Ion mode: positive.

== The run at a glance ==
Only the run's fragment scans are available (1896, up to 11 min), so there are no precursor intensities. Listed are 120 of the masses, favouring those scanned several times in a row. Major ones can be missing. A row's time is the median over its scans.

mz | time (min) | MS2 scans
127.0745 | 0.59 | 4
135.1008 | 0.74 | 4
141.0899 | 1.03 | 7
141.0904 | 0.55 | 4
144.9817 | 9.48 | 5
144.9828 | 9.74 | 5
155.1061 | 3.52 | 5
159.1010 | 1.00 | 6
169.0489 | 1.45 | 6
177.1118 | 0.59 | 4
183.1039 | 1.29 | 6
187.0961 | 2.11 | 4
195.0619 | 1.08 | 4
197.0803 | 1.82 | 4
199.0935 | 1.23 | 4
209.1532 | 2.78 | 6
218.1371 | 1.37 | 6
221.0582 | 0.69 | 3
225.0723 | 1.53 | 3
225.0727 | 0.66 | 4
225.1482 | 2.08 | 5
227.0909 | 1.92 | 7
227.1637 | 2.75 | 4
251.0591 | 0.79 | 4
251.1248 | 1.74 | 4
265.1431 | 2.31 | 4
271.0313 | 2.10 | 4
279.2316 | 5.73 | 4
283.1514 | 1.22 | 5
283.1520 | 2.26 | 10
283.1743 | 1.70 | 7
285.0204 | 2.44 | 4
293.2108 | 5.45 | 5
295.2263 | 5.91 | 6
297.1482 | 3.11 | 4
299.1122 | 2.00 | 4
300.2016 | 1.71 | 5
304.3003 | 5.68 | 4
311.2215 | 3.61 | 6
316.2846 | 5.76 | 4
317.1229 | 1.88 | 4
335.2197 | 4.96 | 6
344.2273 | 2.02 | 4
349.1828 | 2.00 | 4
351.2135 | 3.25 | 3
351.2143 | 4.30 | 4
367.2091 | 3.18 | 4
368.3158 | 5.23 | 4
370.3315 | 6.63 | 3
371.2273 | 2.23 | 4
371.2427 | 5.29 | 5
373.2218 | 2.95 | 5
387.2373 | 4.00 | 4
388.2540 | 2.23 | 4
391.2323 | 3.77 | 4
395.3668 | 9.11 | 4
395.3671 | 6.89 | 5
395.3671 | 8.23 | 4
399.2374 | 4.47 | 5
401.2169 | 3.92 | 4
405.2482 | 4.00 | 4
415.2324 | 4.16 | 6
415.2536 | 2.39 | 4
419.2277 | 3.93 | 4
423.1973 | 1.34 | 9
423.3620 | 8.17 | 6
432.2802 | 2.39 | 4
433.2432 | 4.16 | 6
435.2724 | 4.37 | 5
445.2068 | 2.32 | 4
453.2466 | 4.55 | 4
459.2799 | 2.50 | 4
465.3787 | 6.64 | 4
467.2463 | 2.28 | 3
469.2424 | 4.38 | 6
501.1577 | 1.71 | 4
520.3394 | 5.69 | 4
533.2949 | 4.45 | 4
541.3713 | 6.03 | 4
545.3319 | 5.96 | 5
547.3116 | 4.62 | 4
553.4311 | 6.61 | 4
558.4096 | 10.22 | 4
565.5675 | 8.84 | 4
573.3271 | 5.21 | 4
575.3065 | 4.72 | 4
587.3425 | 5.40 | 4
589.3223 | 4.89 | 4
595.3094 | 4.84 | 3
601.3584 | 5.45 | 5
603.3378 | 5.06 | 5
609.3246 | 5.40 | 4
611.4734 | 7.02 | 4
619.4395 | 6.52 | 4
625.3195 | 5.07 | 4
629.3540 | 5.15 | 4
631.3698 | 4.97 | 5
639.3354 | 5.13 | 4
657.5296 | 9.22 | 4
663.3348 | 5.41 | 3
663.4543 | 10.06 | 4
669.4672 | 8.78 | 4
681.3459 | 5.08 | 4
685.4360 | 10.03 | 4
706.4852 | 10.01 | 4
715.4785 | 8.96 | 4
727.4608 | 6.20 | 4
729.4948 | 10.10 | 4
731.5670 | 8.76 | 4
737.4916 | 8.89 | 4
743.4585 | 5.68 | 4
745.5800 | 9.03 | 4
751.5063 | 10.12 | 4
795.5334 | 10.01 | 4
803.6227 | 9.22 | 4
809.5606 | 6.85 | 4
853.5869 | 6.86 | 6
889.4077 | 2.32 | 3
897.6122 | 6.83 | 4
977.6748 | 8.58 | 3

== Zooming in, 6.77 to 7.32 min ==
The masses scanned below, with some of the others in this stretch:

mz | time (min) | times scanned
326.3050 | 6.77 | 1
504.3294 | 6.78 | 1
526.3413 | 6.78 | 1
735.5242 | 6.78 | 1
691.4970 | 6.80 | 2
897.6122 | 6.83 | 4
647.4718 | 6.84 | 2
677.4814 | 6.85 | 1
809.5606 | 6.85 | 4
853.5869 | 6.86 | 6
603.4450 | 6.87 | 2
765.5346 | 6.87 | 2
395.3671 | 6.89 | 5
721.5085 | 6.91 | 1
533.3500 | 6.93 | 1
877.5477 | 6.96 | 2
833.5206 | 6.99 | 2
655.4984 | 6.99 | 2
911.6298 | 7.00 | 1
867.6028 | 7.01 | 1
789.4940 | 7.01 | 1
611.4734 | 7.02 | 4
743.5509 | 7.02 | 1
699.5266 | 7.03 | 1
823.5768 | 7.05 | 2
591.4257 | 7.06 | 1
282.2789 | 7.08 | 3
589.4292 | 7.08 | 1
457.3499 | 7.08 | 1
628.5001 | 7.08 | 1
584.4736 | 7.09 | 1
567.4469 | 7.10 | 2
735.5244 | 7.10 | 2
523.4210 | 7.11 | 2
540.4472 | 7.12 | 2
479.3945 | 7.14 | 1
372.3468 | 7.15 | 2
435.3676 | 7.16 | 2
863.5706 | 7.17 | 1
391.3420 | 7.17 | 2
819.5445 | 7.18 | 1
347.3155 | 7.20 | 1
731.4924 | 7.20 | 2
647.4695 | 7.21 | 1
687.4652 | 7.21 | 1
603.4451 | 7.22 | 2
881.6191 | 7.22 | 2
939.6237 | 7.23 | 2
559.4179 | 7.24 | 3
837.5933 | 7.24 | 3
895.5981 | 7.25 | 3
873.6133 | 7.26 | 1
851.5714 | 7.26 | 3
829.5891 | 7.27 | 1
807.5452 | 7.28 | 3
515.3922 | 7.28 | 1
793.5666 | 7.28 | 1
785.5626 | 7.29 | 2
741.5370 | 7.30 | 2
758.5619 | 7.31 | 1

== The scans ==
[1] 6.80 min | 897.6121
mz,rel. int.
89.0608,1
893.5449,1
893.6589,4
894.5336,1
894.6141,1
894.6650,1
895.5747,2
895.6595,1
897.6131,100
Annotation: Tentative composition C44H90NaO16+. This ion alone may not settle the call.

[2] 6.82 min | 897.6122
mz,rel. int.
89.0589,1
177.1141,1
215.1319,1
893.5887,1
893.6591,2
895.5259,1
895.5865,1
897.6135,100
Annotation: Tentative composition C44H90NaO16+. This ion alone may not settle the call.

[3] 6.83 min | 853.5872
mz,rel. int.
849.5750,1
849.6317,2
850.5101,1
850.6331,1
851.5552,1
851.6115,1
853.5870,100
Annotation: Tentative composition C42H86NaO15+. This ion alone may not settle the call.

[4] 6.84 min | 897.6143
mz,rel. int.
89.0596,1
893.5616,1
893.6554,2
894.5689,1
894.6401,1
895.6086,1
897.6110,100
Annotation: Tentative composition C44H90NaO16+. This ion alone may not settle the call.

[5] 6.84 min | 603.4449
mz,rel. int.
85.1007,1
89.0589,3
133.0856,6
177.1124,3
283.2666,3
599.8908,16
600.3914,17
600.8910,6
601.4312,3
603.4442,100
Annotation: Fragments with one fitting formula: 133.0856 C6H13O3+, 89.0589 C4H9O2+, 85.1007 C6H13+. Possible markers: 133.0856 (polyethylene glycol unit), 89.0589 (polyethylene glycol unit). No formula scored well. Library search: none.

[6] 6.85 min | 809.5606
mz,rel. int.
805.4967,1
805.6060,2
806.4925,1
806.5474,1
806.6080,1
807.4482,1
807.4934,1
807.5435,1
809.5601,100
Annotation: Tentative composition C40H82NaO14+. This ion alone may not settle the call.

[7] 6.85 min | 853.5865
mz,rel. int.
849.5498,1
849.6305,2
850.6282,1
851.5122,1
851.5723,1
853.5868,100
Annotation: Tentative composition C42H86NaO15+. This ion alone may not settle the call.

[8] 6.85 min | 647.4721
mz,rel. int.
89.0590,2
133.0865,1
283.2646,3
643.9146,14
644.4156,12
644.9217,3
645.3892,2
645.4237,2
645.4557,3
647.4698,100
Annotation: Fragments with one fitting formula: 89.0590 C4H9O2+. Possible markers: 89.0590 (polyethylene glycol unit). No formula scored well. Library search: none.

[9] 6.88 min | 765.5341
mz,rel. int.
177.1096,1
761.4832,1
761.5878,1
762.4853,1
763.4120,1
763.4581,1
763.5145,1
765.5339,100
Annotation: Tentative composition C38H78NaO13+. This ion alone may not settle the call.

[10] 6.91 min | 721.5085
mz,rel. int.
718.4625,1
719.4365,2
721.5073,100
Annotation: Tentative composition C36H74NaO12+. This ion alone may not settle the call.

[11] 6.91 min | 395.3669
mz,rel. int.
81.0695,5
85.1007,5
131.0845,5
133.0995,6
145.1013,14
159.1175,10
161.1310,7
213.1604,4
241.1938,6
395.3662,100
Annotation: Ion formula C29H47+; adduct and structure open.

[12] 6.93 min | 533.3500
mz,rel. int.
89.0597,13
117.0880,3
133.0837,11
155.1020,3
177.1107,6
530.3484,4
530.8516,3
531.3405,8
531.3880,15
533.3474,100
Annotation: Fragments with one fitting formula: 89.0597 C4H9O2+. Possible markers: 89.0597 (polyethylene glycol unit). No formula scored well. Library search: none.

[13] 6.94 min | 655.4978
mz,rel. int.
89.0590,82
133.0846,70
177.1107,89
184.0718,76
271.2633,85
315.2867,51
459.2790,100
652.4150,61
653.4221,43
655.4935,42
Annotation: Fragments with one fitting formula: 89.0590 C4H9O2+. Possible markers: 89.0590 (polyethylene glycol unit). No formula scored well. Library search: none.

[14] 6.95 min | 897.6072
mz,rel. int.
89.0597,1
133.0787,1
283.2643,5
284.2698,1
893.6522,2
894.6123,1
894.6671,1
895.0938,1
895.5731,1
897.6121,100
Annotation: Tentative composition C44H90NaO16+. This ion alone may not settle the call.

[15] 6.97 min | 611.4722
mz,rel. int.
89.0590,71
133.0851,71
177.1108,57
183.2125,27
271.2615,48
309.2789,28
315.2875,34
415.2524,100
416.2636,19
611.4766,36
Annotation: C32H67O10+; most likely C32H66O10 as [M+H]+. No structure assigned. (p = 0.84).
Possible structures for C32H66O10 [M+H]+ (probability): CCCCCCCCCCCCCCOCCOCCOCCOCCOCCOCCOCCOCCOCCO, p=0.21; none of these, p=0.79
Annotated peaks: 611.4766 = C32H67O10+ (precursor); 415.2524 = C18H39O10+; 315.2875 = C19H39O3+; 271.2615 = C17H35O2+; 177.1108 = C8H17O4+; 133.0851 = C6H13O3+; 89.0590 = C4H9O2+

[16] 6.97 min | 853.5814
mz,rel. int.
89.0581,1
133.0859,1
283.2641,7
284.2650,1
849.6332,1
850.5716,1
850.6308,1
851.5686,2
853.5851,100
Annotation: Tentative composition C42H86NaO15+. This ion alone may not settle the call.

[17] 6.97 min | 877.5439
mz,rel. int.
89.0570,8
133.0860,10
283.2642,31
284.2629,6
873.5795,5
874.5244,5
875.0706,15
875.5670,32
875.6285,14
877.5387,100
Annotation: Fragments with one fitting formula: 133.0860 C6H13O3+. Possible markers: 133.0860 (polyethylene glycol unit). No formula scored well. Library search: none.

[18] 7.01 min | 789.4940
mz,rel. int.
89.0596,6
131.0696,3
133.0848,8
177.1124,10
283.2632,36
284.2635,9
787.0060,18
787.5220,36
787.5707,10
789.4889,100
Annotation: Fragments with one fitting formula: 131.0696 C6H11O3+, 89.0596 C4H9O2+. Possible markers: 89.0596 (polyethylene glycol unit). No formula scored well. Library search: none.

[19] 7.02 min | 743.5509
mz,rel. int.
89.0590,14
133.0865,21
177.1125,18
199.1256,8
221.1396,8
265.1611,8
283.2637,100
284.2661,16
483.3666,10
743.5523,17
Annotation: Tentative composition C38H79O13+. A better scan would help confirm this.

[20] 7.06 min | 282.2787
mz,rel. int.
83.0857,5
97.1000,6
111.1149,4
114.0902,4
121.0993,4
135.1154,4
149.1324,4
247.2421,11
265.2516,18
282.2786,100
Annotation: Tentatively the lipid FA 18:1 amide (C18H35NO, [M+H]+). (p = 0.51).
Annotated peaks: 282.2786 = C18H36NO+ (precursor); 265.2516 = C18H33O+ (NH3 lost); 149.1324 = C11H17+; 135.1154 = C10H15+; 114.0902 = C6H12NO+; 97.1000 = C7H13+; 83.0857 = C6H11+

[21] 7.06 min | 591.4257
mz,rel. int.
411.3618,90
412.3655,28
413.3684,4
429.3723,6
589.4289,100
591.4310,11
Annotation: C35H59O7+; most likely C35H58O7 as [M+H]+. No structure assigned.

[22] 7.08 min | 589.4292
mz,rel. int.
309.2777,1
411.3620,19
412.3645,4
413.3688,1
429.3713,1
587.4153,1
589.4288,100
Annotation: Tentative composition C30H62NaO9+. This ion alone may not settle the call.

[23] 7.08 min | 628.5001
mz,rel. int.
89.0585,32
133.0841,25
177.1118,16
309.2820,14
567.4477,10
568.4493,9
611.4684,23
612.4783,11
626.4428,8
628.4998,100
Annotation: Comes out with scan 15, and the two masses fit one molecule, C32H66O10, as [M+H]+ there and [M+NH4]+ here. So this ion is probably C32H70NO10+.

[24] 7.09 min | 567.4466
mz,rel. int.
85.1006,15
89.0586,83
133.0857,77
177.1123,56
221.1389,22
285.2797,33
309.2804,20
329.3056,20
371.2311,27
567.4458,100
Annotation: C30H63O9+; most likely C30H62O9 as [M+H]+. No structure assigned. A better scan would help confirm this. (p = 0.77).
Possible structures for C30H62O9 [M+H]+ (probability): CCCCCCCCCCCCCCOCCOCCOCCOCCOCCOCCOCCOCCO, p=0.32; none of these, p=0.68
Annotated peaks: 567.4458 = C30H63O9+ (precursor); 177.1123 = C8H17O4+; 133.0857 = C6H13O3+; 89.0586 = C4H9O2+; 85.1006 = C6H13+

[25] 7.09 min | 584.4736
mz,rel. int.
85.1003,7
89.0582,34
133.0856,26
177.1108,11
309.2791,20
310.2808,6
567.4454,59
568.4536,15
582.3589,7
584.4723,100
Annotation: Appears at about the same time as scan 24, and together they fit one molecule, C30H62O9, as [M+H]+ there and [M+NH4]+ here. Tentatively CCCCCCCCCCCCCCOCCOCCOCCOCCOCCOCCOCCOCCO or a related isomer (C30H62O9, [M+NH4]+). A better scan would help confirm this. (p = 0.62).
Annotated peaks: 584.4723 = C30H66NO9+ (precursor); 567.4454 = C30H63O9+ (NH3 lost); 177.1108 = C8H17O4+; 133.0856 = C6H13O3+; 85.1003 = C6H13+

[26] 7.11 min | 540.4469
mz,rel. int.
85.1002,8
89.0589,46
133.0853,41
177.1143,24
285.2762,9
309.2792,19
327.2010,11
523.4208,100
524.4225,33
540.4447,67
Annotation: Ion formula C28H62NO8+; adduct and structure open.

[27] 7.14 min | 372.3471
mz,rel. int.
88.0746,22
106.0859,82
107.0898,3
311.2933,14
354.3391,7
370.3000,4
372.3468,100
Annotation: Likely N,N-bis(2-hydroxyethyl)octadecanamide, CCCCCCCCCCCCCCCCCC(=O)N(CCO)CCO or a close isomer (C22H45NO3, [M+H]+). (p = 0.77). Class: Fatty Acyls.
Annotated peaks: 372.3468 = C22H46NO3+ (precursor); 311.2933 = C20H39O2+ (C2H7NO lost); 106.0859 = C4H12NO2+; 88.0746 = C4H10NO+

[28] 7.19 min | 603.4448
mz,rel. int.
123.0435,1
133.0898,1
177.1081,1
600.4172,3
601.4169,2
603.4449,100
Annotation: Tentative composition C31H64NaO9+. This ion alone may not settle the call.

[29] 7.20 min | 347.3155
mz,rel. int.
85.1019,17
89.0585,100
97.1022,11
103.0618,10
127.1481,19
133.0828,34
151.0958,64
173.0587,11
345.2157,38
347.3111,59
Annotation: Fragments with one fitting formula: 127.1481 C9H19+. No formula scored well. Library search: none.

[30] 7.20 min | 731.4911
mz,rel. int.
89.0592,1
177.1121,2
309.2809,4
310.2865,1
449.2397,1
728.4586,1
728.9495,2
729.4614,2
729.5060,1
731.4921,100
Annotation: Fragments with one fitting formula: 89.0592 C4H9O2+. Possible markers: 89.0592 (polyethylene glycol unit). No formula scored well. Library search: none.

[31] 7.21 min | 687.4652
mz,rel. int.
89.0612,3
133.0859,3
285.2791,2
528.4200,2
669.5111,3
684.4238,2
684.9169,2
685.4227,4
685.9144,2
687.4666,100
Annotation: Fragments with one fitting formula: 133.0859 C6H13O3+. Possible markers: 133.0859 (polyethylene glycol unit). No formula scored well. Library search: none.

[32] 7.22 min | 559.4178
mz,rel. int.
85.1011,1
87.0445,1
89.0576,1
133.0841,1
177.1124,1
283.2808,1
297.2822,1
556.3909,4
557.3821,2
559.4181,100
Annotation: Tentative composition C29H60NaO8+. A better scan would help confirm this.

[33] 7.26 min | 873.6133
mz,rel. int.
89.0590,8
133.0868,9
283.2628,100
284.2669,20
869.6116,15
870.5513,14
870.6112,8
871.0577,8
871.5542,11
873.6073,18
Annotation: Tentative composition C44H89O16+. This ion alone may not settle the call. (p = 0.68).
Annotated peaks: 873.6073 = C44H89O16+ (precursor); 283.2628 = C18H35O2+; 89.0590 = C4H9O2+

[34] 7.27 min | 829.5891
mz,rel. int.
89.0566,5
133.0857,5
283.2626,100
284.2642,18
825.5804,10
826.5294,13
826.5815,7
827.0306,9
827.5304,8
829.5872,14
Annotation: Tentative composition C42H85O15+. This ion alone may not settle the call. (p = 0.72).
Annotated peaks: 829.5872 = C42H85O15+ (precursor); 283.2626 = C18H35O2+; 133.0857 = C6H13O3+

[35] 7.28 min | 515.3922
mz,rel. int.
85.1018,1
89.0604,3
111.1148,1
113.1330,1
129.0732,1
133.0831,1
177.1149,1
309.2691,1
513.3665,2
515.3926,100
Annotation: Tentative composition C27H56NaO7+. A better scan would help confirm this.

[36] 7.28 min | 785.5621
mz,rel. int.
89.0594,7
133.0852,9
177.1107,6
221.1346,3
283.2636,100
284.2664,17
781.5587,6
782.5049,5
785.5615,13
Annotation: Tentative composition C40H81O14+. This ion alone may not settle the call.

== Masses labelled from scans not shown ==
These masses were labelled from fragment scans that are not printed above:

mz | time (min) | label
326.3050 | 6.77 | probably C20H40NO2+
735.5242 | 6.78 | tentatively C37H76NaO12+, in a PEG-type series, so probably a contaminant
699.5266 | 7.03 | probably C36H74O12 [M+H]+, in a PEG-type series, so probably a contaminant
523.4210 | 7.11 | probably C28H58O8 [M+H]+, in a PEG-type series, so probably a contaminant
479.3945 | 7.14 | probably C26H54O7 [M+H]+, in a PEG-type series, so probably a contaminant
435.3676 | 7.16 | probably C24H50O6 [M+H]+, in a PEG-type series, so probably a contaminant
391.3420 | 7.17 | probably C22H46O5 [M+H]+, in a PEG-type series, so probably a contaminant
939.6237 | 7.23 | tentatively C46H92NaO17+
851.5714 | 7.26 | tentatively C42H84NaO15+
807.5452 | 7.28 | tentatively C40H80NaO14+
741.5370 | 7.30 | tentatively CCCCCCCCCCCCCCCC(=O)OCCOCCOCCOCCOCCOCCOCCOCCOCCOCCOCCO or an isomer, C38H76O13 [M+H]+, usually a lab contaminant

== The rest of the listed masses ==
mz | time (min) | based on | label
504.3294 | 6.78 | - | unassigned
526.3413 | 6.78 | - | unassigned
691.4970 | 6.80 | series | probably an ethoxylated polymer, one of a series 44.026 Da apart in neutral mass
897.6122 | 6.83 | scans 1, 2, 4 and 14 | tentatively C44H90NaO16+
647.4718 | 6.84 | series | probably an ethoxylated polymer, one of a series 44.026 Da apart in neutral mass
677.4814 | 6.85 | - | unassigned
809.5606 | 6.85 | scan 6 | tentatively C40H82NaO14+
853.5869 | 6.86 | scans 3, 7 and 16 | tentatively C42H86NaO15+
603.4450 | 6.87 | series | probably an ethoxylated polymer, one of a series 44.026 Da apart in neutral mass
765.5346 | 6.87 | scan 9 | tentatively C38H78NaO13+
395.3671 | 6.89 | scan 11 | probably C29H47+
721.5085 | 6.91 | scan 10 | tentatively C36H74NaO12+
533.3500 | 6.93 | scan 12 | unassigned
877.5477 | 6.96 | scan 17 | unassigned
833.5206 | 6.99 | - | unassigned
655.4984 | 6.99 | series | probably an ethoxylated polymer, one of a series 44.026 Da apart in neutral mass
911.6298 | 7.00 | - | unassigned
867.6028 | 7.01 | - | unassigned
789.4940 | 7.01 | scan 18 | unassigned
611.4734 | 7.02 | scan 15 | probably C32H66O10 [M+H]+, in a PEG-type series, so probably a contaminant
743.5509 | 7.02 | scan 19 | tentatively C38H79O13+, in a PEG-type series, so probably a contaminant
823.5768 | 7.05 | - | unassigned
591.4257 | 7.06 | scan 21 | probably C35H58O7 [M+H]+
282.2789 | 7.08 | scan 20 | tentatively FA 18:1 amide, C18H35NO [M+H]+, usually a lab contaminant
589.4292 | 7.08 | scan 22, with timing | probably [M+Na]+ of the molecule that gives 584.4736 (tentatively CCCCCCCCCCCCCCOCCOCCOCCOCCOCCOCCOCCOCCO or an isomer), usually a lab contaminant
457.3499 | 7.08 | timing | probably [M+Na]+ of the molecule that gives 435.3676 (C24H50O6), in a PEG-type series, so probably a contaminant
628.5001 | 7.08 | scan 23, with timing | probably [M+NH4]+ of the molecule that gives 611.4734 (C32H66O10), in a PEG-type series, so probably a contaminant
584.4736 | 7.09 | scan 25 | tentatively CCCCCCCCCCCCCCOCCOCCOCCOCCOCCOCCOCCOCCO or an isomer, C30H62O9 [M+NH4]+, usually a lab contaminant
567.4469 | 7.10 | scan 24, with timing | probably [M+H]+ of the molecule that gives 584.4736 (tentatively CCCCCCCCCCCCCCOCCOCCOCCOCCOCCOCCOCCOCCO or an isomer), usually a lab contaminant
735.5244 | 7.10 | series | probably an ethoxylated polymer, one of a series 44.026 Da apart in neutral mass
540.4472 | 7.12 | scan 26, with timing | probably [M+NH4]+ of the molecule that gives 523.4210 (C28H58O8), in a PEG-type series, so probably a contaminant
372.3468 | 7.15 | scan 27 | likely N,N-bis(2-hydroxyethyl)octadecanamide or an isomer, C22H45NO3 [M+H]+, usually a lab contaminant
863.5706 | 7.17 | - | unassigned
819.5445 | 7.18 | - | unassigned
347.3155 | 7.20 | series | probably an ethoxylated polymer, one of a series 44.026 Da apart in neutral mass
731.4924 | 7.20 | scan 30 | unassigned
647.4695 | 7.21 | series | probably an ethoxylated polymer, one of a series 44.026 Da apart in neutral mass
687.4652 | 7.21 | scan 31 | unassigned
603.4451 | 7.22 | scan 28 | tentatively C31H64NaO9+, in a PEG-type series, so probably a contaminant
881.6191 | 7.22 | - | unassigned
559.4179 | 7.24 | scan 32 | tentatively C29H60NaO8+, in a PEG-type series, so probably a contaminant
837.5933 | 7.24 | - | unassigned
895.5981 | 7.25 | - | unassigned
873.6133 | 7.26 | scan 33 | tentatively C44H89O16+
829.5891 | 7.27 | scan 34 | tentatively C42H85O15+
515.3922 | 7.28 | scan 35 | tentatively C27H56NaO7+, in a PEG-type series, so probably a contaminant
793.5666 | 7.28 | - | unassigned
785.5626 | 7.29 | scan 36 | tentatively C40H81O14+
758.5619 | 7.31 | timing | probably [M+NH4]+ of the molecule that gives 741.5370 (C38H76O13), usually a lab contaminant

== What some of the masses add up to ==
- At 7.02 min, 2 masses probably come from one molecule, C32H66O10, in a PEG-type series, so probably a contaminant: 611.4734 [M+H]+ and 628.5001 [M+NH4]+.
- At 7.09 min, 3 masses probably come from one molecule, tentatively CCCCCCCCCCCCCCOCCOCCOCCOCCOCCOCCOCCOCCO or an isomer (C30H62O9), usually a lab contaminant: 584.4736 [M+NH4]+, 567.4469 [M+H]+ and 589.4292 [M+Na]+.
- At 7.11 min, 2 masses probably come from one molecule, C28H58O8, in a PEG-type series, so probably a contaminant: 523.4210 [M+H]+ and 540.4472 [M+NH4]+.
- At 7.16 min, 2 masses probably come from one molecule, C24H50O6, in a PEG-type series, so probably a contaminant: 435.3676 [M+H]+ and 457.3499 [M+Na]+.
- At 7.30 min, 2 masses probably come from one molecule, tentatively CCCCCCCCCCCCCCCC(=O)OCCOCCOCCOCCOCCOCCOCCOCCOCCOCCOCCO or an isomer (C38H76O13), usually a lab contaminant: 741.5370 [M+H]+ and 758.5619 [M+NH4]+.